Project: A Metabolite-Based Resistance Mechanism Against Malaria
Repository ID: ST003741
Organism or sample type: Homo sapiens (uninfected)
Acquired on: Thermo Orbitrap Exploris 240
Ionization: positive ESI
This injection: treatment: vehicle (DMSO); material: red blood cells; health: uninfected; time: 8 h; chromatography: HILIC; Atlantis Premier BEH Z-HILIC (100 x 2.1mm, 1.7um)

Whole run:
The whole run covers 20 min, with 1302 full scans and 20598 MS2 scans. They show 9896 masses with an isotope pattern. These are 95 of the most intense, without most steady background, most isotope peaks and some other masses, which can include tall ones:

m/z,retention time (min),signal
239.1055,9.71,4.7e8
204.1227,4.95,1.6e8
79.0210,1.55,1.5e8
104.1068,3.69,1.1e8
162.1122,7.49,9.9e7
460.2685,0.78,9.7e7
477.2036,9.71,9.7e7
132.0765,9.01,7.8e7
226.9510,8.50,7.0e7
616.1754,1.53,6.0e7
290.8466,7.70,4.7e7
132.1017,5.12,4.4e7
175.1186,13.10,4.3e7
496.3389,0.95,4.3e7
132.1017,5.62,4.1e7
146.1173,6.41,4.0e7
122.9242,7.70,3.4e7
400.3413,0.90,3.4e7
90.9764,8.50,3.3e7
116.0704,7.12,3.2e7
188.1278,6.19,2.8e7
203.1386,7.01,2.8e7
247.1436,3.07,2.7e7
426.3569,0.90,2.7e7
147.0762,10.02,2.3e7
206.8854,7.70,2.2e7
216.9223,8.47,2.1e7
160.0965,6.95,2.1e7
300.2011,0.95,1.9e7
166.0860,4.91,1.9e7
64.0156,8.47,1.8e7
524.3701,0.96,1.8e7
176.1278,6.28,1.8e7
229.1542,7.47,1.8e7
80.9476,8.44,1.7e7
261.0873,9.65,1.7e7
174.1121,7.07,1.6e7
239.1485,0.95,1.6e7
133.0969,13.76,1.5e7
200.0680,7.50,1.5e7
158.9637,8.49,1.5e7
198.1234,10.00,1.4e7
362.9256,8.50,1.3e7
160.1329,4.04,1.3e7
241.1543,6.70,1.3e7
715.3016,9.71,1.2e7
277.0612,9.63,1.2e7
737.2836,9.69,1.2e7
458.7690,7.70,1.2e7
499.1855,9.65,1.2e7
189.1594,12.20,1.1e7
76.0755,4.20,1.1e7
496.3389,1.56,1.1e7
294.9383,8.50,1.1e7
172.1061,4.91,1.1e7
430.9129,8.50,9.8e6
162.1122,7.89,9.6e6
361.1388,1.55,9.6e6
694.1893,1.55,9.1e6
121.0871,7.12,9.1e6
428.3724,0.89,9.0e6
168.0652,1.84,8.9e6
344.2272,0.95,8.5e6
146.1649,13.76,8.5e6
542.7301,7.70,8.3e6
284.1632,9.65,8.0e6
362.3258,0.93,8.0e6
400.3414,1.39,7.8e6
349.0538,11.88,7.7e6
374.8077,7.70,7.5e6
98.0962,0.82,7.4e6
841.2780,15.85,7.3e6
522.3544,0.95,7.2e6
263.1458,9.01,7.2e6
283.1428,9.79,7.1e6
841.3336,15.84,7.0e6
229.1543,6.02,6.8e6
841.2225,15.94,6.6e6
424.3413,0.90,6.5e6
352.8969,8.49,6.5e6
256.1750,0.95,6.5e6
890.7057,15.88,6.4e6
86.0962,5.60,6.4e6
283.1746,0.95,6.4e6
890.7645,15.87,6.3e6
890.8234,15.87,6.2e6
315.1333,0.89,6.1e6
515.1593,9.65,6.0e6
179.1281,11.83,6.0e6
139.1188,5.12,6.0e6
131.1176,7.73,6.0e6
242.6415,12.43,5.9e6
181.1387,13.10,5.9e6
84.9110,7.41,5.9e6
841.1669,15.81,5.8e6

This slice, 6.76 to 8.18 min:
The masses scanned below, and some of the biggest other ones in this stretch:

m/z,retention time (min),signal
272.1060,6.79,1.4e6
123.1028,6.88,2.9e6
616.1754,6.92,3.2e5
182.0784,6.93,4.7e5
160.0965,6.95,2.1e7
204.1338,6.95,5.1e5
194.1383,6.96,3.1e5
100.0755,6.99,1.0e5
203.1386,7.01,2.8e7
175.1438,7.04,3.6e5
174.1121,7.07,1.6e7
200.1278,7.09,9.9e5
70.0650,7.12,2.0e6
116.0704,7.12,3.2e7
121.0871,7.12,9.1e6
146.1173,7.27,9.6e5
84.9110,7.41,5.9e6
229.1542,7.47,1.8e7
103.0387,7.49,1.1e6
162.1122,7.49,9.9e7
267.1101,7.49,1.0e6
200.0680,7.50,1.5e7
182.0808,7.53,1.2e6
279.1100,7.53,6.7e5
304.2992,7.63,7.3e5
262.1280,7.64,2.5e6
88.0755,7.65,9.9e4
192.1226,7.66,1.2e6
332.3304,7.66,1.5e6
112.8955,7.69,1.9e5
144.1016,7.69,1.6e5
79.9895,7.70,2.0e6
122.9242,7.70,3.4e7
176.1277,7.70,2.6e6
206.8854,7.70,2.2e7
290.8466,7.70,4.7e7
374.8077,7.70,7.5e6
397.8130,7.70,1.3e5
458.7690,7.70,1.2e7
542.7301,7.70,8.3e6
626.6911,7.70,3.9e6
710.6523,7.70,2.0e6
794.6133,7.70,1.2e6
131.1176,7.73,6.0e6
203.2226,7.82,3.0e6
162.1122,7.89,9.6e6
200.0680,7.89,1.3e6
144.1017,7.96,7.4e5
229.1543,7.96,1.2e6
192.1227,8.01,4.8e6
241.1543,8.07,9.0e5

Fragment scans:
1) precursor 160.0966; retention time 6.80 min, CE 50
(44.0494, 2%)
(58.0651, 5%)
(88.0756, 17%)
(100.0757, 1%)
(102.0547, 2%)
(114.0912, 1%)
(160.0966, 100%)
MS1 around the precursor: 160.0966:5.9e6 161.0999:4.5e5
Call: Likely Betonicine, C[N+]1(C)CC(O)CC1C(=O)[O-] (C7H13NO3, [M+H]+).
Assigned peaks: 44.0494 = C2H6N+; 58.0651 = C3H8N+ dimethyliminium; 88.0756 = C4H10NO+ (loss of C3H4O2); 102.0547 = C4H8NO2+ (loss of C3H6O); 160.0966 = C7H14NO3+ precursor
Ranked candidates: Betonicine, C[N+]1(C)CC(O)CC1C(=O)[O-] as [M+H]+, p=0.86; 4-methyl-1,4-oxazepane-6-carboxylic acid, CN1CCOCC(C(=O)O)C1 as [M+H]+, p=0.05; 4-hydroxy-1,1-dimethyl-3-pyrrolidin-1-iumcarboxylic acid, C[N+]1(C)CC(O)C(C(=O)O)C1 as [M]+, p=0.04; none of these, p=0.05

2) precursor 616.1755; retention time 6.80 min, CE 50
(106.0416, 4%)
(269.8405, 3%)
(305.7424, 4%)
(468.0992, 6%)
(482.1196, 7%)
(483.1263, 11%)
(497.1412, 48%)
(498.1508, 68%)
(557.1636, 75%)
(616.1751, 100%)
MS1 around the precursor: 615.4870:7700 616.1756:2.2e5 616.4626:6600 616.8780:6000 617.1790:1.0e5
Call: Ranked ion formulas (unconfirmed): C19H40NO17P2+ 0.41; C24H36NNaO14P+ 0.30.

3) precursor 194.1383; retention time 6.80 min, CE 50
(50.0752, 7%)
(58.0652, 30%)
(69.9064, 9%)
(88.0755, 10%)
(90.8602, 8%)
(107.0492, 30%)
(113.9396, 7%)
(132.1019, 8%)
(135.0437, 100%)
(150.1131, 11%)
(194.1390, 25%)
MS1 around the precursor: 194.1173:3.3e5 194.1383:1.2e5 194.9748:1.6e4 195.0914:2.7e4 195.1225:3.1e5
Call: Ion formula C8H20NO4+; adduct and structure open. This scan alone may not settle the call. The spectrum may be mixed.

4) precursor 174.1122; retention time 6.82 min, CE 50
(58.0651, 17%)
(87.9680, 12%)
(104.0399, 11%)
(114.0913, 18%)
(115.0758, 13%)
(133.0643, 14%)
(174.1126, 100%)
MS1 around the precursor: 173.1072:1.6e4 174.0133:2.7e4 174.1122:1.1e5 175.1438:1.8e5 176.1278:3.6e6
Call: Likely formula C8H15NO3 ([M+H]+, ion C8H16NO3+).
Assigned peaks: 58.0651 = C3H8N+; 114.0913 = C6H12NO+ (loss of C2H4O2); 115.0758 = C6H11O2+ (loss of C2H5NO); 174.1126 = C8H16NO3+ precursor
Ranked candidates for C8H15NO3 [M+H]+: 6-Acetamidohexanoic acid, CC(=O)NCCCCCC(=O)O, p=0.21; none of these, p=0.79

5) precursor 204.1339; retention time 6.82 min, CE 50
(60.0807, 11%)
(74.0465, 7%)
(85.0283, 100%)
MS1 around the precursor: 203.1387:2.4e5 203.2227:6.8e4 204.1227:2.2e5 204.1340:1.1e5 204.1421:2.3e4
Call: Tentative composition C8H18N3O3+. The spectrum may be mixed.
Assigned peaks: 60.0807 = C3H10N+; 85.0283 = C4H5O2+
Ranked candidates for C8H17N3O3 [M+H]+: [2-(carbamoylamino)-3-carboxypropyl]-trimethylazanium, C[N+](C)(C)CC(CC(=O)[O-])NC(N)=O, p=0.26; none of these, p=0.74

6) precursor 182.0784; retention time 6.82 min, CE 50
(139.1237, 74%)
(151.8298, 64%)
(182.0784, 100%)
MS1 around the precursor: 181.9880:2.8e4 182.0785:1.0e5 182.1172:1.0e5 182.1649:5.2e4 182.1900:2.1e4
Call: Comes out with scan 1, and the two masses fit one molecule, C7H13NO3, as [M+H]+ there and [M+Na]+ here. That would make the ion C7H13NNaO3+.

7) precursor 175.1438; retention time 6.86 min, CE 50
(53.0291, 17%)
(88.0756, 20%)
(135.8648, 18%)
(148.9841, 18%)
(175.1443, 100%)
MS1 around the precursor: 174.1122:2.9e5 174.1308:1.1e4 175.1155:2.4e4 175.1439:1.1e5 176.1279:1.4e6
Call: Ion formula C8H19N2O2+; adduct and structure open.

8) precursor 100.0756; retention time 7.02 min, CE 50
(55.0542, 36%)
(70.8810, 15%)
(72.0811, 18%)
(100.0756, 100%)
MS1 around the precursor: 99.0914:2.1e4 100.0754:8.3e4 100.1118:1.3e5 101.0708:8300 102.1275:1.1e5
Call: Ion formula C5H10NO+; adduct and structure open.
Assigned peaks: 55.0542 = C4H7+ (loss of CH3NO); 72.0811 = C4H10N+ (loss of CO); 100.0756 = C5H10NO+ precursor
Ranked candidates for C5H9NO [M+H]+: 1-Formylpyrrolidine, O=CN1CCCC1, p=0.35; 3-propan-2-ylaziridin-2-one, CC(C)C1NC1=O, p=0.08; 3-ethyl-3-methylaziridin-2-one, CCC1(C)NC1=O, p=0.04; none of these, p=0.53

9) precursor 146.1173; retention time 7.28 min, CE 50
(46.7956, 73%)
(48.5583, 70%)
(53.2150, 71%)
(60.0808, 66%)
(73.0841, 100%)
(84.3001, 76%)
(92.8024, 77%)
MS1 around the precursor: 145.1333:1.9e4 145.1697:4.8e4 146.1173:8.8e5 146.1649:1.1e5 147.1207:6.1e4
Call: Ion formula C7H16NO2+; adduct and structure open. This scan alone may not settle the call. Some main peaks are unassigned, so the spectrum may be mixed.

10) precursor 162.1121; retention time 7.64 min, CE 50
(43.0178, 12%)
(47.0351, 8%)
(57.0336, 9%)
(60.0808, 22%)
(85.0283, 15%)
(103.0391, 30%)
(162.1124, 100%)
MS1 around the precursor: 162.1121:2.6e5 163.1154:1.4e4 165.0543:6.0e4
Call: Ion formula C7H16NO3+; adduct and structure open. Class: Organonitrogen compounds.
Assigned peaks: 43.0178 = C2H3O+; 57.0336 = C3H5O+; 60.0808 = C3H10N+; 85.0283 = C4H5O2+; 103.0391 = C4H7O3+ (loss of C3H9N); 162.1124 = C7H16NO3+ precursor

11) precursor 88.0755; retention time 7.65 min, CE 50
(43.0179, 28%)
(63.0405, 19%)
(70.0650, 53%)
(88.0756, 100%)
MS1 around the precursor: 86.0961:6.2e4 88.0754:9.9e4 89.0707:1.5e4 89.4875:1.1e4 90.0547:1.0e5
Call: Ion formula C4H10NO+; adduct and structure open. May be an in-source fragment.
Assigned peaks: 43.0179 = C2H3O+ (loss of C2H7N); 70.0650 = C4H8N+ (loss of H2O); 88.0756 = C4H10NO+ precursor

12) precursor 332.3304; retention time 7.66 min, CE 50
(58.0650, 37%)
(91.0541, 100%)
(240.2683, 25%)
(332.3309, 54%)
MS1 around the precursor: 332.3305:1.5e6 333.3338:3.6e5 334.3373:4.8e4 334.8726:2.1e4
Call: [M]+ of C23H42N: Benzyl-dimethyl-tetradecylammonium, CCCCCCCCCCCCCC[N+](C)(C)Cc1ccccc1, or an isomer much like it. Class: Benzene and substituted derivatives.
Assigned peaks: 58.0650 = C3H8N+; 91.0541 = C7H7+; 240.2683 = C16H34N+ (loss of C7H8); 332.3309 = C23H42N+ precursor

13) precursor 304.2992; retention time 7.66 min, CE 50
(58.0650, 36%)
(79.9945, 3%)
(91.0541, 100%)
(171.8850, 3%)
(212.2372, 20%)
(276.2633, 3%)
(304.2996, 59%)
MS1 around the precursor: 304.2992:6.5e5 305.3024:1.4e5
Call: [M]+ of C21H38N: Benzododecinium, CCCCCCCCCCCC[N+](C)(C)Cc1ccccc1, or an isomer much like it. Class: Benzene and substituted derivatives.
Assigned peaks: 58.0650 = C3H8N+; 91.0541 = C7H7+; 212.2372 = C14H30N+ (loss of C7H8); 304.2996 = C21H38N+ precursor

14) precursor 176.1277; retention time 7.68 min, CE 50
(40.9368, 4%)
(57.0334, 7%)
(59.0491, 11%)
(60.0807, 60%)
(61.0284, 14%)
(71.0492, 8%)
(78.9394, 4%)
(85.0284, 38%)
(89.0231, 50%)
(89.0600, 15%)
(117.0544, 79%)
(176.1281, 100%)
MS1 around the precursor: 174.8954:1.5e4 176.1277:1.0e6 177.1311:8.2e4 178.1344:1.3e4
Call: Ion formula C8H18NO3+; adduct and structure open.
Assigned peaks: 57.0334 = C3H5O+; 59.0491 = C3H7O+; 60.0807 = C3H10N+; 61.0284 = C2H5O2+; 71.0492 = C4H7O+; 85.0284 = C4H5O2+; 89.0231 = C3H5O3+ (loss of C5H13N); 89.0600 = C4H9O2+ (loss of C4H9NO); 117.0544 = C5H9O3+ (loss of C3H9N); 176.1281 = C8H18NO3+ precursor

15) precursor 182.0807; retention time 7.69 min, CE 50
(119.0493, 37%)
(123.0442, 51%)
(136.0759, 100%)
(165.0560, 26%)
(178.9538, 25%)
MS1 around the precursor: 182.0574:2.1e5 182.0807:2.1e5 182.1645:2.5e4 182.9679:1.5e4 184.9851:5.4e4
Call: Likely formula C9H11NO3 ([M+H]+, ion C9H12NO3+).
Assigned peaks: 119.0493 = C8H7O+ (loss of CH5NO2); 123.0442 = C7H7O2+ (loss of C2H5NO); 136.0759 = C8H10NO+ (loss of CH2O2)

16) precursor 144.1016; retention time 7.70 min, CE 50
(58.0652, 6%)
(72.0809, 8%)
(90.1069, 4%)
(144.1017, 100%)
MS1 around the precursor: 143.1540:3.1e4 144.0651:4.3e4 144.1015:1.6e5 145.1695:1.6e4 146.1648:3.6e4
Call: Ion formula C7H14NO2+; adduct and structure open.
Assigned peaks: 58.0652 = C3H8N+ (loss of C4H6O2); 72.0809 = C4H10N+ (loss of C3H4O2); 144.1017 = C7H14NO2+ precursor

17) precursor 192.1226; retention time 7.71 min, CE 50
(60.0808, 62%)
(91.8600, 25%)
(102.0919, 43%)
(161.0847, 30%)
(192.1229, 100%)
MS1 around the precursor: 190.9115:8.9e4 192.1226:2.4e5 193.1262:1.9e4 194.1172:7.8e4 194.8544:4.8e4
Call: Ion formula C8H18NO4+; adduct and structure open.
Assigned peaks: 60.0808 = C3H10N+; 102.0919 = C5H12NO+ (loss of C3H6O3); 192.1229 = C8H18NO4+ precursor

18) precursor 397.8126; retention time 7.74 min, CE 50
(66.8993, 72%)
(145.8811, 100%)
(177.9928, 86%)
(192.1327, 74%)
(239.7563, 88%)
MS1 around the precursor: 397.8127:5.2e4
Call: Reads as inorganic or metal-containing ion.

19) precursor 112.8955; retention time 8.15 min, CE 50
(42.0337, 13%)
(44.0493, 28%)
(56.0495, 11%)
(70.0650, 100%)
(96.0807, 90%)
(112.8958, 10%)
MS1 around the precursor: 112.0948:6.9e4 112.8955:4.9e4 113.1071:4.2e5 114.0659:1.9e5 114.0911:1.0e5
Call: No confident match or formula. The spectrum may be mixed.

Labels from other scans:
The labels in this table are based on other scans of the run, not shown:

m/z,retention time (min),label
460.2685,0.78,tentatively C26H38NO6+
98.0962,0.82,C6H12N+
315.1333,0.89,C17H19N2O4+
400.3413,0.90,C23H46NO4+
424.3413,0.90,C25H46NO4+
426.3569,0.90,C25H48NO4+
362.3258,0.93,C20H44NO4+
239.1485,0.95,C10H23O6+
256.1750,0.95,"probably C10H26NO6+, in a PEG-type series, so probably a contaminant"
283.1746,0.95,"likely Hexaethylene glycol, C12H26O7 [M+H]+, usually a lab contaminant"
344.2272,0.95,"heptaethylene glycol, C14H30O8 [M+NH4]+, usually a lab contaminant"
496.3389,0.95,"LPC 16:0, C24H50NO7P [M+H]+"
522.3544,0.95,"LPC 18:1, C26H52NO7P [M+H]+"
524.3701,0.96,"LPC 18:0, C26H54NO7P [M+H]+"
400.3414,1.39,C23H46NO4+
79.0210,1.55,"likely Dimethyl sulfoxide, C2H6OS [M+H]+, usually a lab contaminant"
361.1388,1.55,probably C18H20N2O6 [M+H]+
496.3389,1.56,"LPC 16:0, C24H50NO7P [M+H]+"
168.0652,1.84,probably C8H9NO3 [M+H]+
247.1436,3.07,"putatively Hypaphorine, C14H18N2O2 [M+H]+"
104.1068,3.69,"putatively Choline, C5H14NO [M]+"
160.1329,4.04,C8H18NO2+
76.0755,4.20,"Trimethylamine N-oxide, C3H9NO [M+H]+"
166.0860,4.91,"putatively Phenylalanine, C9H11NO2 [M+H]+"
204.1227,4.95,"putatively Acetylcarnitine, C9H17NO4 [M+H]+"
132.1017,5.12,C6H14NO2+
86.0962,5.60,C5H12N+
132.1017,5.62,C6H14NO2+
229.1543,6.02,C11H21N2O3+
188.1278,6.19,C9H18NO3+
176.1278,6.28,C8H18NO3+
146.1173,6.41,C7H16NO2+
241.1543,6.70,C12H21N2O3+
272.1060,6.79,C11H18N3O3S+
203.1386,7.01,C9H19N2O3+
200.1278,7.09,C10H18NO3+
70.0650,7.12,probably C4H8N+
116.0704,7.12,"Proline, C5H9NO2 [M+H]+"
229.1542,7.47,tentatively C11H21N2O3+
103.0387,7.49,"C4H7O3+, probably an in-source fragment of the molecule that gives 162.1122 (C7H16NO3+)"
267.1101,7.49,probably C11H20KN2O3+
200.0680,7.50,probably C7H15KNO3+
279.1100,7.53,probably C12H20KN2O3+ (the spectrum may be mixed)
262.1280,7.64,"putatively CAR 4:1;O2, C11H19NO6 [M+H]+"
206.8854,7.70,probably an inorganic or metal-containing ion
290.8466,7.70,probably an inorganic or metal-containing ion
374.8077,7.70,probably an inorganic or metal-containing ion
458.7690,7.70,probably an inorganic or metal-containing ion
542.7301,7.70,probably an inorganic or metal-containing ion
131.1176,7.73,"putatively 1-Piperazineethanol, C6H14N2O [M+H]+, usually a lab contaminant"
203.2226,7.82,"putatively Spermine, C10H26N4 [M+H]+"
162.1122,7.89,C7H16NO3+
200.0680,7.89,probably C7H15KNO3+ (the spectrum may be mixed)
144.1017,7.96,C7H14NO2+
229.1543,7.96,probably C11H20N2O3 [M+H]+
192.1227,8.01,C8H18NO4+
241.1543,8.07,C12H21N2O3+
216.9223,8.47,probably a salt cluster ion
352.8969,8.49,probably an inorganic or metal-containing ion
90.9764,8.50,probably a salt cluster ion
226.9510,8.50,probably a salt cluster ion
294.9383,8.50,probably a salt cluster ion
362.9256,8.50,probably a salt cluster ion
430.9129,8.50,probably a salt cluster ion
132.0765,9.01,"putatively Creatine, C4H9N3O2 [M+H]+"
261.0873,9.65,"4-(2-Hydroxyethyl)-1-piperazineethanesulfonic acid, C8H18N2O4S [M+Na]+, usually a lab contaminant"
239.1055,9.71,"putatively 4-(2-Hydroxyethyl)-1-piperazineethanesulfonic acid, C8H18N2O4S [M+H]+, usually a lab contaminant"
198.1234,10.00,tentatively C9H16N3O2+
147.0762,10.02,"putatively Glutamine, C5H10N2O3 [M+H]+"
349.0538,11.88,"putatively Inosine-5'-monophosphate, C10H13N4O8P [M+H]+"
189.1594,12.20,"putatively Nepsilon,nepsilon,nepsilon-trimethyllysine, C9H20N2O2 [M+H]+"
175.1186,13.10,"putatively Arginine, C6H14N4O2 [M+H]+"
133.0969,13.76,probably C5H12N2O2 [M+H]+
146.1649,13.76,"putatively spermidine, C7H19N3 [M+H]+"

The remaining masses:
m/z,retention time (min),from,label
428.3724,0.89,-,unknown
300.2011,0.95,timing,"probably [M+NH4]+ of the molecule that gives 283.1746 (likely Hexaethylene glycol), usually a lab contaminant"
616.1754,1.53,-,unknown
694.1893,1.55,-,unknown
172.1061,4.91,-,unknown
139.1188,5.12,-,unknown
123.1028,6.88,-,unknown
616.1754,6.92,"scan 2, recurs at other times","unknown (perhaps background, or a peak's tail)"
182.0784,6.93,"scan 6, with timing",probably [M+Na]+ of the molecule that gives 160.0965 (likely Betonicine)
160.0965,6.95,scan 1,"likely Betonicine, C7H13NO3 [M+H]+"
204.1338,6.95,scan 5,tentatively C8H18N3O3+ (the spectrum may be mixed)
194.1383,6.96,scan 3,probably C8H20NO4+ (the spectrum may be mixed)
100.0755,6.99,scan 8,C5H10NO+
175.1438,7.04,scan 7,probably C8H19N2O2+
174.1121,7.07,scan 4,probably C8H15NO3 [M+H]+
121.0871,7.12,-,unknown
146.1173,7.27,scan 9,probably C7H16NO2+ (the spectrum may be mixed)
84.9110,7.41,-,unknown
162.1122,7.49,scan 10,C7H16NO3+
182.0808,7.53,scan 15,probably C9H11NO3 [M+H]+
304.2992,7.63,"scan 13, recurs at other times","Benzododecinium or an isomer, C21H38N [M]+, usually a lab contaminant (perhaps background, or a peak's tail)"
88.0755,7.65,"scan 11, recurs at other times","C4H10NO+ (perhaps background, or a peak's tail)"
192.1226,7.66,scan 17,C8H18NO4+
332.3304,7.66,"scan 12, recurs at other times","Benzyl-dimethyl-tetradecylammonium or an isomer, C23H42N [M]+, usually a lab contaminant (perhaps background, or a peak's tail)"
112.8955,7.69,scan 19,unknown
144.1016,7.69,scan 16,C7H14NO2+
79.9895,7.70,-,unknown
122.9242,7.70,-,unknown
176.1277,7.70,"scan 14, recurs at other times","C8H18NO3+ (perhaps background, or a peak's tail)"
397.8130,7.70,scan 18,probably an inorganic or metal-containing ion
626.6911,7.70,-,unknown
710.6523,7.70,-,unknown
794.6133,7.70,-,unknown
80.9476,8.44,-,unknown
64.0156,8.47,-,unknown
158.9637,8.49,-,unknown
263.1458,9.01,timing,probably [2M+H]+ of the molecule that gives 132.0765 (putatively Creatine)
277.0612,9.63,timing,"probably [M+K]+ of the molecule that gives 261.0873 (C8H18N2O4S), usually a lab contaminant"
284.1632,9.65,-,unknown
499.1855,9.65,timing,"probably [2M+Na]+ of the molecule that gives 261.0873 (C8H18N2O4S), usually a lab contaminant"
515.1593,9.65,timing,"probably [2M+K]+ of the molecule that gives 261.0873 (C8H18N2O4S), usually a lab contaminant"
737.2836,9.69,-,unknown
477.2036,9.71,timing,"probably [2M+H]+ of the molecule that gives 239.1055 (C8H18N2O4S), usually a lab contaminant"
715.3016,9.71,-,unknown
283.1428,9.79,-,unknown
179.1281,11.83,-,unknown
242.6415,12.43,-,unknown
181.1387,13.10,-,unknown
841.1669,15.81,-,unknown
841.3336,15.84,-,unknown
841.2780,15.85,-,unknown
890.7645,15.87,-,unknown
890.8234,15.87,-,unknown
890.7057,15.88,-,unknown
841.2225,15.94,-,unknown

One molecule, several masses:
- At 0.95 min, 2 masses probably come from one molecule, likely Hexaethylene glycol (C12H26O7), usually a lab contaminant: 283.1746 [M+H]+ and 300.2011 [M+NH4]+.
- At 6.95 min, 2 masses probably come from one molecule, likely Betonicine (C7H13NO3): 160.0965 [M+H]+ and 182.0784 [M+Na]+.
- At 9.01 min, 2 masses probably come from one molecule, putatively Creatine (C4H9N3O2): 132.0765 [M+H]+ and 263.1458 [2M+H]+.
- At 9.65 min, 4 masses probably come from one molecule, 4-(2-Hydroxyethyl)-1-piperazineethanesulfonic acid (C8H18N2O4S), usually a lab contaminant: 261.0873 [M+Na]+, 277.0612 [M+K]+, 499.1855 [2M+Na]+ and 515.1593 [2M+K]+.
- At 9.71 min, 2 masses probably come from one molecule, putatively 4-(2-Hydroxyethyl)-1-piperazineethanesulfonic acid (C8H18N2O4S), usually a lab contaminant: 239.1055 [M+H]+ and 477.2036 [2M+H]+.